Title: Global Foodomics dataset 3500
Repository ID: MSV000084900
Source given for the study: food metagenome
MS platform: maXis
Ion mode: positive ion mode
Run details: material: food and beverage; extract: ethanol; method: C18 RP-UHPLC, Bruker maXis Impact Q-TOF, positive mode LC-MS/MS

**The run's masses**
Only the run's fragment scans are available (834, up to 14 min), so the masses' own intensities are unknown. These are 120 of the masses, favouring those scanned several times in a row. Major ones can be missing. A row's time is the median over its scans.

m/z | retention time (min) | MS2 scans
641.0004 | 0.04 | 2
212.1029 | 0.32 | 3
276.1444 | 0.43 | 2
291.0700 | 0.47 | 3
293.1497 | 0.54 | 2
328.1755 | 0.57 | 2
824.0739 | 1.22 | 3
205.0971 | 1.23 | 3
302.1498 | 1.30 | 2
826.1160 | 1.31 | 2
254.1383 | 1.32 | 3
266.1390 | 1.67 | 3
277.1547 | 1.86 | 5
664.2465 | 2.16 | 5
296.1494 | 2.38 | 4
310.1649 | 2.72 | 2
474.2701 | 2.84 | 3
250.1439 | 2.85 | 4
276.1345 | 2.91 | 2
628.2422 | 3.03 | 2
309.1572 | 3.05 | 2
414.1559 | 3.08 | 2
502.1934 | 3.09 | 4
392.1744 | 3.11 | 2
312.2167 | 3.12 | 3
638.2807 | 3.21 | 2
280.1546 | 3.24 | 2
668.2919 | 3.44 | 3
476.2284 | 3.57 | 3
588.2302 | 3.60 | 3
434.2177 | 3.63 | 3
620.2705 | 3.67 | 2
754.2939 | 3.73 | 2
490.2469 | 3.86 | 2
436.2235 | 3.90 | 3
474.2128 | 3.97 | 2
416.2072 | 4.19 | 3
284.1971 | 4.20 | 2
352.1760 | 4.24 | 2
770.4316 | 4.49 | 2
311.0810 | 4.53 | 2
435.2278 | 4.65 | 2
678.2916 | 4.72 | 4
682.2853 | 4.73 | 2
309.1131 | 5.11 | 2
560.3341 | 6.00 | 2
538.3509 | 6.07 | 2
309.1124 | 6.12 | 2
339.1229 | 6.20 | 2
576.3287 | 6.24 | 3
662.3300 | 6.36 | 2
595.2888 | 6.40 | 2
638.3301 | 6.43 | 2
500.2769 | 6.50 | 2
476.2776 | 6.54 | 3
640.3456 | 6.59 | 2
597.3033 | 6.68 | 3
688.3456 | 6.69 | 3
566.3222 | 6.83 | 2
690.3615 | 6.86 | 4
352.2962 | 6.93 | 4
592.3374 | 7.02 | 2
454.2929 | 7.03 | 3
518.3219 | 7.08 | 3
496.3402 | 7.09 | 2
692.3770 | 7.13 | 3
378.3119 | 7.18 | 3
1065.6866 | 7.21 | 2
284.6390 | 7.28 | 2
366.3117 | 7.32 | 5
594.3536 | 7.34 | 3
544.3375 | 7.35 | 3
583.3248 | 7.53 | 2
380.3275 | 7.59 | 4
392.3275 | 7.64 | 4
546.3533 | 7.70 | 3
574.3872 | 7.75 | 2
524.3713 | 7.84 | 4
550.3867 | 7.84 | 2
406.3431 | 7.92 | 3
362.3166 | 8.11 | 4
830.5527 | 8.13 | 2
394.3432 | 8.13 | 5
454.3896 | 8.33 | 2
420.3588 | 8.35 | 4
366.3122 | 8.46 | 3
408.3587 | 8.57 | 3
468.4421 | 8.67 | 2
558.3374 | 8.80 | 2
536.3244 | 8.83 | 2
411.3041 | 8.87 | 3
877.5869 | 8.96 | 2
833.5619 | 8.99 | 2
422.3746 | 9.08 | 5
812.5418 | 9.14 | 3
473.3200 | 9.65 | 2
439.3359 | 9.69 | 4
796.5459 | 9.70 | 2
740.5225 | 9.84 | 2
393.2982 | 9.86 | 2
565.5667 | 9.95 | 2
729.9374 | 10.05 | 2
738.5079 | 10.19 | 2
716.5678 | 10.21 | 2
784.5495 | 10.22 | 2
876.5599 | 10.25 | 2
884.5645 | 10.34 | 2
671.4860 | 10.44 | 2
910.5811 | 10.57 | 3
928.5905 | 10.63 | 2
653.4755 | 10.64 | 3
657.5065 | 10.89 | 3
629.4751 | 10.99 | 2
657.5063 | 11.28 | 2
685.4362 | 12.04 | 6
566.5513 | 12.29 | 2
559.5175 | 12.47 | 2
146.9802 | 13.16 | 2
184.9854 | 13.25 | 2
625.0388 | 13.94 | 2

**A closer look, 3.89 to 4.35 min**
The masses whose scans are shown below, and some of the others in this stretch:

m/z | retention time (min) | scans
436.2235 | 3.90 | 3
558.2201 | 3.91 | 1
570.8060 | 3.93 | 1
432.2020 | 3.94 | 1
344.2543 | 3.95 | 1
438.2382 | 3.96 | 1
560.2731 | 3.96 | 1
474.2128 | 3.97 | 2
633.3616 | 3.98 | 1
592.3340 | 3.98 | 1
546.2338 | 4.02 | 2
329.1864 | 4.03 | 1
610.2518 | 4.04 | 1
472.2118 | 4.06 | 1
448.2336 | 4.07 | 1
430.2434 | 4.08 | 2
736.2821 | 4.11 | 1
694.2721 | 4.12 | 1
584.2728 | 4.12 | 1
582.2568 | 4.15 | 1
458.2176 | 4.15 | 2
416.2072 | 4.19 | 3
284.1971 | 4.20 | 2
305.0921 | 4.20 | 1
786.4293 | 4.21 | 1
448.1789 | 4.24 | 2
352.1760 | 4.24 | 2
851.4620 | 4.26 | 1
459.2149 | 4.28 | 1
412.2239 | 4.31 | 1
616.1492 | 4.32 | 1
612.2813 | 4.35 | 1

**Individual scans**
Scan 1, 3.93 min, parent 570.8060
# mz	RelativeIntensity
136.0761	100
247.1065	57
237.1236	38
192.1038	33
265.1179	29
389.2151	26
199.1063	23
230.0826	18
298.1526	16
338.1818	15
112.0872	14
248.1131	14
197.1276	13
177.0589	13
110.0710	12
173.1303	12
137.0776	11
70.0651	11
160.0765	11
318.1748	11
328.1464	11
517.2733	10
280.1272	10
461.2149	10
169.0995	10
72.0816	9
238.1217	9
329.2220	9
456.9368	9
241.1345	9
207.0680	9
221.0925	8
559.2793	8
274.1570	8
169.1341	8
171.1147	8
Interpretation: Fragments with one fitting formula: 169.1341 C9H17N2O+, 136.0761 C8H10NO+, 112.0872 C5H10N3+, 110.0710 C5H8N3+, 70.0651 C4H8N+. Often a marker: 136.0761 (tyrosine immonium); isomers are possible.

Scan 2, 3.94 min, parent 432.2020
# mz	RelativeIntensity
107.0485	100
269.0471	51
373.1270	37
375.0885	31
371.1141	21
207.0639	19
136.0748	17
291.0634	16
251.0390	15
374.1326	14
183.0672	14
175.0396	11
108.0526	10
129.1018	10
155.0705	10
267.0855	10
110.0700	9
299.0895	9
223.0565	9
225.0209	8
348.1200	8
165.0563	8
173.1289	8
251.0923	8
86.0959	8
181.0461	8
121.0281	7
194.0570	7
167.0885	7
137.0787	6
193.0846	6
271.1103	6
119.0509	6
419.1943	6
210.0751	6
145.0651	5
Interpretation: Tentative composition C23H30NO7+. Estimated probability 0.55.
Peak assignments: 86.0959 C5H12N+; 107.0485 C7H7O+; 121.0281 C7H5O2+; 136.0748 C8H10NO+; 145.0651 C10H9O+; 155.0705 C8H11O3+; 175.0396 C10H7O3+; 183.0672 C12H9NO+•; 210.0751 C10H12NO4+; 251.0923 C13H15O5+; 267.0855 C13H15O6+; 373.1270 C20H21O7+

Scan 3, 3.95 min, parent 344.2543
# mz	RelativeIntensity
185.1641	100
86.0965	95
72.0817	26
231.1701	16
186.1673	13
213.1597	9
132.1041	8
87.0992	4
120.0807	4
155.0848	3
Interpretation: Likely formula C17H33N3O4 ([M+H]+, ion C17H34N3O4+). Estimated probability 0.98. Likely class: Polypeptides.
Chance of each structure for C17H33N3O4 [M+H]+: 0.06 Val-Ile-Ile, CCC(C)C(NC(=O)C(NC(=O)C(N)C(C)C)C(C)CC)C(=O)O; 0.04 Val-Ile-Leu, CCC(C)C(NC(=O)C(N)C(C)C)C(=O)NC(CC(C)C)C(=O)O; 0.03 Val-Leu-Ile, CCC(C)C(NC(=O)C(CC(C)C)NC(=O)C(N)C(C)C)C(=O)O; 0.87 something else
Peak assignments: 72.0817 C4H10N+; 86.0965 C5H12N+; 185.1641 C10H21N2O+; 213.1597 C11H21N2O2+; 231.1701 C11H23N2O3+

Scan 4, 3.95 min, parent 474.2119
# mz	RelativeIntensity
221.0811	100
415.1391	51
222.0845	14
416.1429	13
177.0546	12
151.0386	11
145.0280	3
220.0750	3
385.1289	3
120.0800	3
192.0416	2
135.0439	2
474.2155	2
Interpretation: Tentative composition C25H32NO8+. Estimated probability 0.84.
Peak assignments: 151.0386 C8H7O3+; 177.0546 C10H9O3+; 221.0811 C12H13O4+; 415.1391 C22H23O8+; 474.2155 C25H32NO8+ precursor

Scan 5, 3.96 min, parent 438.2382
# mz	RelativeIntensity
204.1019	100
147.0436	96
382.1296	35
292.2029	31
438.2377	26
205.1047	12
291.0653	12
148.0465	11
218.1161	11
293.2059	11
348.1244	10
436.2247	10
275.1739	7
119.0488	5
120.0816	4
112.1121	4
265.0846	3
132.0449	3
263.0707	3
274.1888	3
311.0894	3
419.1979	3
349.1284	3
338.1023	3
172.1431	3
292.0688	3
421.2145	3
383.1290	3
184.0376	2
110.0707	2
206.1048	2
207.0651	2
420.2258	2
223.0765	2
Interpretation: Likely Dicoumaroyl Spermidine, O=C(C=Cc1ccc(O)cc1)NCCCCNCCCNC(=O)C=Cc1ccc(O)cc1 (C25H31N3O4, [M+H]+). Estimated probability 0.74.
Chance of each structure for C25H31N3O4 [M+H]+: 0.74 Dicoumaroyl Spermidine, O=C(C=Cc1ccc(O)cc1)NCCCCNCCCNC(=O)C=Cc1ccc(O)cc1; 0.07 O=C1CC(c2ccc(O)cc2)NCCCN(C(=O)C=Cc2ccc(O)cc2)CCCCN1; 0.19 something else
Peak assignments: 119.0488 C8H7O+ (piece *C=Cc1ccc(O)cc1); 120.0816 C8H10N+; 147.0436 C9H7O2+ coumaroyl acylium; 204.1019 C12H14NO2+ (piece *CCCNC(=O)C=Cc1ccc(O)cc1); 292.2029 C16H26N3O2+; 438.2377 C25H32N3O4+ precursor

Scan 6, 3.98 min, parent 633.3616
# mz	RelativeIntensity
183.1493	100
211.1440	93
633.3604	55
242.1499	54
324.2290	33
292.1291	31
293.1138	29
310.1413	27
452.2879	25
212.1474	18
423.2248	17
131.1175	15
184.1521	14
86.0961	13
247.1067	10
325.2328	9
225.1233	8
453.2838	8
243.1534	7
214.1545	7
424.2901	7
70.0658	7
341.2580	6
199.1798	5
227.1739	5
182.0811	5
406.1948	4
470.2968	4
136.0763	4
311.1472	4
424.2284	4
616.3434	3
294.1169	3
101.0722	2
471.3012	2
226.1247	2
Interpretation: Likely formula C31H48N6O8 ([M+H]+, ion C31H49N6O8+). Estimated probability 0.95. Likely class: Polypeptides.
Peak assignments: 70.0658 C4H8N+; 86.0961 C5H12N+; 131.1175 C6H15N2O+; 136.0763 C8H10NO+; 182.0811 C9H12NO3+; 183.1493 C10H19N2O+; 199.1798 C11H23N2O+; 211.1440 C11H19N2O2+; 214.1545 C10H20N3O2+; 225.1233 C11H17N2O3+; 242.1499 C11H20N3O3+; 292.1291 C14H18N3O4+; 324.2290 C17H30N3O3+; 341.2580 C22H33N2O+; 423.2248 C20H31N4O6+; 453.2838 C25H41O7+; 470.2968 C22H40N5O6+; 633.3604 C31H49N6O8+ precursor

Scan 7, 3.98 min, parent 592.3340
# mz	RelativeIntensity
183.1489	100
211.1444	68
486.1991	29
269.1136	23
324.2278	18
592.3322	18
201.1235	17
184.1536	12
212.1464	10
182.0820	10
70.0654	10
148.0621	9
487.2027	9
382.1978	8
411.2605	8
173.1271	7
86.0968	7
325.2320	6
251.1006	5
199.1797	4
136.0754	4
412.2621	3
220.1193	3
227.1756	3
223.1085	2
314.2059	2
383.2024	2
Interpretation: Likely formula C29H45N5O8 ([M+H]+, ion C29H46N5O8+). Estimated probability 0.98. Likely class: Polypeptides.
Chance of each structure for C29H45N5O8 [M+H]+: 0.10 CC(C)CC(NC(=O)C1CCCN1)C(=O)NC(CC(C)C)C(=O)NC(CO)C(=O)NC(Cc1ccc(O)cc1)C(=O)O (in silico); 0.06 CCC(C)C(NC(=O)C1CCCN1)C(=O)NC(CC(C)C)C(=O)NC(CO)C(=O)NC(Cc1ccc(O)cc1)C(=O)O (in silico); 0.04 Gluten exorphin C, CCC(C)C(NC(=O)C1CCCN1C(=O)C(N)Cc1ccc(O)cc1)C(=O)NC(CO)C(=O)NC(CC(C)C)C(=O)O; 0.80 something else
Peak assignments: 70.0654 C4H8N+; 86.0968 C5H12N+; 148.0621 C6H6N5+; 182.0820 C9H12NO3+; 183.1489 C10H19N2O+; 199.1797 C11H23N2O+; 201.1235 C9H17N2O3+; 211.1444 C11H19N2O2+; 269.1136 C12H17N2O5+; 324.2278 C17H30N3O3+; 382.1978 C18H28N3O6+; 411.2605 C20H35N4O5+; 592.3322 C29H46N5O8+ precursor

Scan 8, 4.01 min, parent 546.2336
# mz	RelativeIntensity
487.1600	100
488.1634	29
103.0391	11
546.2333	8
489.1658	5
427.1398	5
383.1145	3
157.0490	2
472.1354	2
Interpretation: Neutral losses: C3H9N to 487.1600. Fragments with one fitting formula: 103.0391 C4H7O3+.

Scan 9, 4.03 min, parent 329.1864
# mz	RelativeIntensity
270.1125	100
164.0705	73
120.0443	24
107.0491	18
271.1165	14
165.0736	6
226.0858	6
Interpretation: Likely formula C19H25N2O3 ([M]+, ion C19H25N2O3+). Estimated probability 0.87.
Chance of each structure for C19H25N2O3 [M]+: 0.21 C[N+](C)(C)CCOC(=O)c1ccc(NCc2ccccc2O)cc1 (in silico); 0.79 something else
Peak assignments: 107.0491 C7H7O+; 120.0443 C7H6NO+; 164.0705 C9H10NO2+; 226.0858 C14H12NO2+; 270.1125 C16H16NO3+

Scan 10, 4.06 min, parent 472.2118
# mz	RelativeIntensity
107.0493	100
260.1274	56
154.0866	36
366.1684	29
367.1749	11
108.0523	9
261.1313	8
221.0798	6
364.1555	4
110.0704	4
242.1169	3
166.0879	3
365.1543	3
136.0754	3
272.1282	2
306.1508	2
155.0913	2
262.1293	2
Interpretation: Fragments with one fitting formula: 154.0866 C8H12NO2+, 107.0493 C7H7O+.

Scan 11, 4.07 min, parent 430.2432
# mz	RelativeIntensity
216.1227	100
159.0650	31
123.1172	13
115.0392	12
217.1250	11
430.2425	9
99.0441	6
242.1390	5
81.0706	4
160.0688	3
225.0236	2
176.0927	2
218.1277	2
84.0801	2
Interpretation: Likely COC(=O)CCC(=O)OCCN1C(C)(C)CC(OC(=O)CCC(=O)OC)CC1(C)C (C21H35NO8, [M+H]+). Estimated probability 0.78. Likely class: Carboxylic acids and derivatives.
Chance of each structure for C21H35NO8 [M+H]+: 0.78 COC(=O)CCC(=O)OCCN1C(C)(C)CC(OC(=O)CCC(=O)OC)CC1(C)C; 0.22 something else
Peak assignments: 99.0441 C5H7O2+; 115.0392 C5H7O3+ (piece *C(=O)CCC(=O)OC); 123.1172 C9H15+; 159.0650 C7H11O4+ (piece *CCOC(=O)CCC(=O)OC); 216.1227 C10H18NO4+; 242.1390 C12H20NO4+; 430.2425 C21H36NO8+ precursor

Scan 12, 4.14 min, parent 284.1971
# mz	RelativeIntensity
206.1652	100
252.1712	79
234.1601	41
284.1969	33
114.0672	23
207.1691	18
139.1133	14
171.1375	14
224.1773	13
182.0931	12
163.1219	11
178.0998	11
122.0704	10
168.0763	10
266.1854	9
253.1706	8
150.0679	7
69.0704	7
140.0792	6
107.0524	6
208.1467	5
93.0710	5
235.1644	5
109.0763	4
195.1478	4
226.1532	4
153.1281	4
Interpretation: Likely formula C14H25N3O3 ([M+H]+, ion C14H26N3O3+). Estimated probability 0.74.
Peak assignments: 69.0704 C5H9+; 109.0763 C6H9N2+; 122.0704 C6H8N3+; 168.0763 C7H10N3O2+; 171.1375 C10H19O2+; 178.0998 C11H14O2+•; 182.0931 C8H12N3O2+; 206.1652 C12H20N3+; 234.1601 C13H20N3O+; 252.1712 C13H22N3O2+; 266.1854 C14H24N3O2+; 284.1969 C14H26N3O3+ precursor

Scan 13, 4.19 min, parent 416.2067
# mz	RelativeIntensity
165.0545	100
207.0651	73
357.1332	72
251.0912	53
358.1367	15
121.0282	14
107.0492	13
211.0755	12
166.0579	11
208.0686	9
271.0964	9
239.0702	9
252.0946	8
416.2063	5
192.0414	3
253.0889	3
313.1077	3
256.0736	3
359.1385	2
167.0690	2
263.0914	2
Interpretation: Tentative composition C23H30NO6+. Estimated probability 0.55.
Peak assignments: 107.0492 C7H7O+; 121.0282 C7H5O2+; 165.0545 C9H9O3+; 207.0651 C11H11O4+; 211.0755 C14H11O2+; 239.0702 C15H11O3+; 251.0912 C13H15O5+; 271.0964 C16H15O4+; 357.1332 C20H21O6+; 416.2063 C23H30NO6+ precursor

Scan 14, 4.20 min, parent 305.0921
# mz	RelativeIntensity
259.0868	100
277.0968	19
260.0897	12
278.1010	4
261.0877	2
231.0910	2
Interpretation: Likely formula C18H12N2O3 ([M+H]+, ion C18H13N2O3+). Estimated probability 0.98.
Chance of each structure for C18H12N2O3 [M+H]+: 0.47 O=C(O)c1cc2c([nH]c3ccccc32)c(-c2ccc(O)cc2)n1; 0.13 O=C(O)c1cc2c([nH]c3ccccc32)c(-c2cccc(O)c2)n1; 0.05 6-phenoxy-9H-pyrido[3,4-b]indole-3-carboxylic acid, O=C(O)c1cc2c(cn1)[nH]c1ccc(Oc3ccccc3)cc12; 0.35 something else
Peak assignments: 259.0868 C17H11N2O+; 277.0968 C17H13N2O2+

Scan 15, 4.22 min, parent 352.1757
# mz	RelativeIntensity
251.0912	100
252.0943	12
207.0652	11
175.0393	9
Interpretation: Ion formula C18H26NO6+; adduct and structure open. Estimated probability 0.98.
Peak assignments: 175.0393 C10H7O3+; 207.0652 C11H11O4+; 251.0912 C13H15O5+

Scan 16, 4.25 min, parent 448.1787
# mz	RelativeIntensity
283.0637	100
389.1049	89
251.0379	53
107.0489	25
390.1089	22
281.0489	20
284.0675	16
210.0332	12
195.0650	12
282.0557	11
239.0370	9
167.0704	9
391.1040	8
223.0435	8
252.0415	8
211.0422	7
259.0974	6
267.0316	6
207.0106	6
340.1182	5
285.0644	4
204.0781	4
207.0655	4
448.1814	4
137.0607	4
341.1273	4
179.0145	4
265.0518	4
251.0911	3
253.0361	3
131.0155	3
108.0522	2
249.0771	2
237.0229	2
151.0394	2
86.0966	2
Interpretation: Tentative composition C23H30NO6S+. Estimated probability 0.66.
Chance of each structure for C23H30NO6S [M]+: 0.15 COc1cc(C=C(SCc2ccc(O)cc2)C(=O)OCC[N+](C)(C)C)cc(OC)c1O (in silico); 0.85 something else
Peak assignments: 107.0489 C7H7O+; 167.0704 C9H11O3+; 195.0650 C10H11O4+; 207.0106 C10H7O3S+; 207.0655 C11H11O4+; 211.0422 C10H11O3S+; 239.0370 C11H11O4S+; 251.0379 C12H11O4S+; 259.0974 C15H15O4+; 267.0316 C12H11O5S+; 281.0489 C13H13O5S+; 282.0557 C13H14O5S+•; 283.0637 C13H15O5S+; 340.1182 C19H18NO5+; 389.1049 C20H21O6S+; 448.1814 C23H30NO6S+ precursor

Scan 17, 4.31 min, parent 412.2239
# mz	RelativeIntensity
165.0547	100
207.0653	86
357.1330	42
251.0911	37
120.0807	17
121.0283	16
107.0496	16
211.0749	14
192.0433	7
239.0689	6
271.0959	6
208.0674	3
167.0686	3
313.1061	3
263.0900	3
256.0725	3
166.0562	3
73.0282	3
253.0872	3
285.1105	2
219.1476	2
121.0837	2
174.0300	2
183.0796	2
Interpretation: Fragments with one fitting formula: 120.0807 C8H10N+, 107.0496 C7H7O+. Often a marker: 120.0807 (phenylalanine immonium); isomers are possible.

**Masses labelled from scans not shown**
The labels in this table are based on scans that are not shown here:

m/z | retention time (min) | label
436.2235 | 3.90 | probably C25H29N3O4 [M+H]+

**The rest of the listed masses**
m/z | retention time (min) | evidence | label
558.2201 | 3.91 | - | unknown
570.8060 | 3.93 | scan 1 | unknown
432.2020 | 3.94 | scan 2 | tentatively C23H30NO7+
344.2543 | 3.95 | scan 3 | probably C17H33N3O4 [M+H]+
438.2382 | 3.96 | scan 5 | likely Dicoumaroyl Spermidine, C25H31N3O4 [M+H]+
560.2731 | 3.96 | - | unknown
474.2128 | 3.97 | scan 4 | tentatively C25H32NO8+
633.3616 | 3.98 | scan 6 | probably C31H48N6O8 [M+H]+
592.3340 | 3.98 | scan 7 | probably C29H45N5O8 [M+H]+
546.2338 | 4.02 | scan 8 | unknown
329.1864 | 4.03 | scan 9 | probably C19H25N2O3 [M]+
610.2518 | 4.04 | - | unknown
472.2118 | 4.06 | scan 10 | unknown
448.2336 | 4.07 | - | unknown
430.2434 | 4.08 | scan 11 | likely COC(=O)CCC(=O)OCCN1C(C)(C)CC(OC(=O)CCC(=O)OC)CC1(C)C, C21H35NO8 [M+H]+, usually a lab contaminant
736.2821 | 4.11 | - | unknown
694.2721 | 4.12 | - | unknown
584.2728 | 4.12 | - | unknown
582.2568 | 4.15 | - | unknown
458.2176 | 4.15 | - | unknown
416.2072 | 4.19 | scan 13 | tentatively C23H30NO6+
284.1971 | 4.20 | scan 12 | probably C14H25N3O3 [M+H]+
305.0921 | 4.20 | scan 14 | probably C18H12N2O3 [M+H]+
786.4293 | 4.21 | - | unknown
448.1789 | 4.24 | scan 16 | tentatively C23H30NO6S+
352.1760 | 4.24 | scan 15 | C18H26NO6+
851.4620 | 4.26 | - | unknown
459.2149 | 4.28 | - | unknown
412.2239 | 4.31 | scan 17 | unknown
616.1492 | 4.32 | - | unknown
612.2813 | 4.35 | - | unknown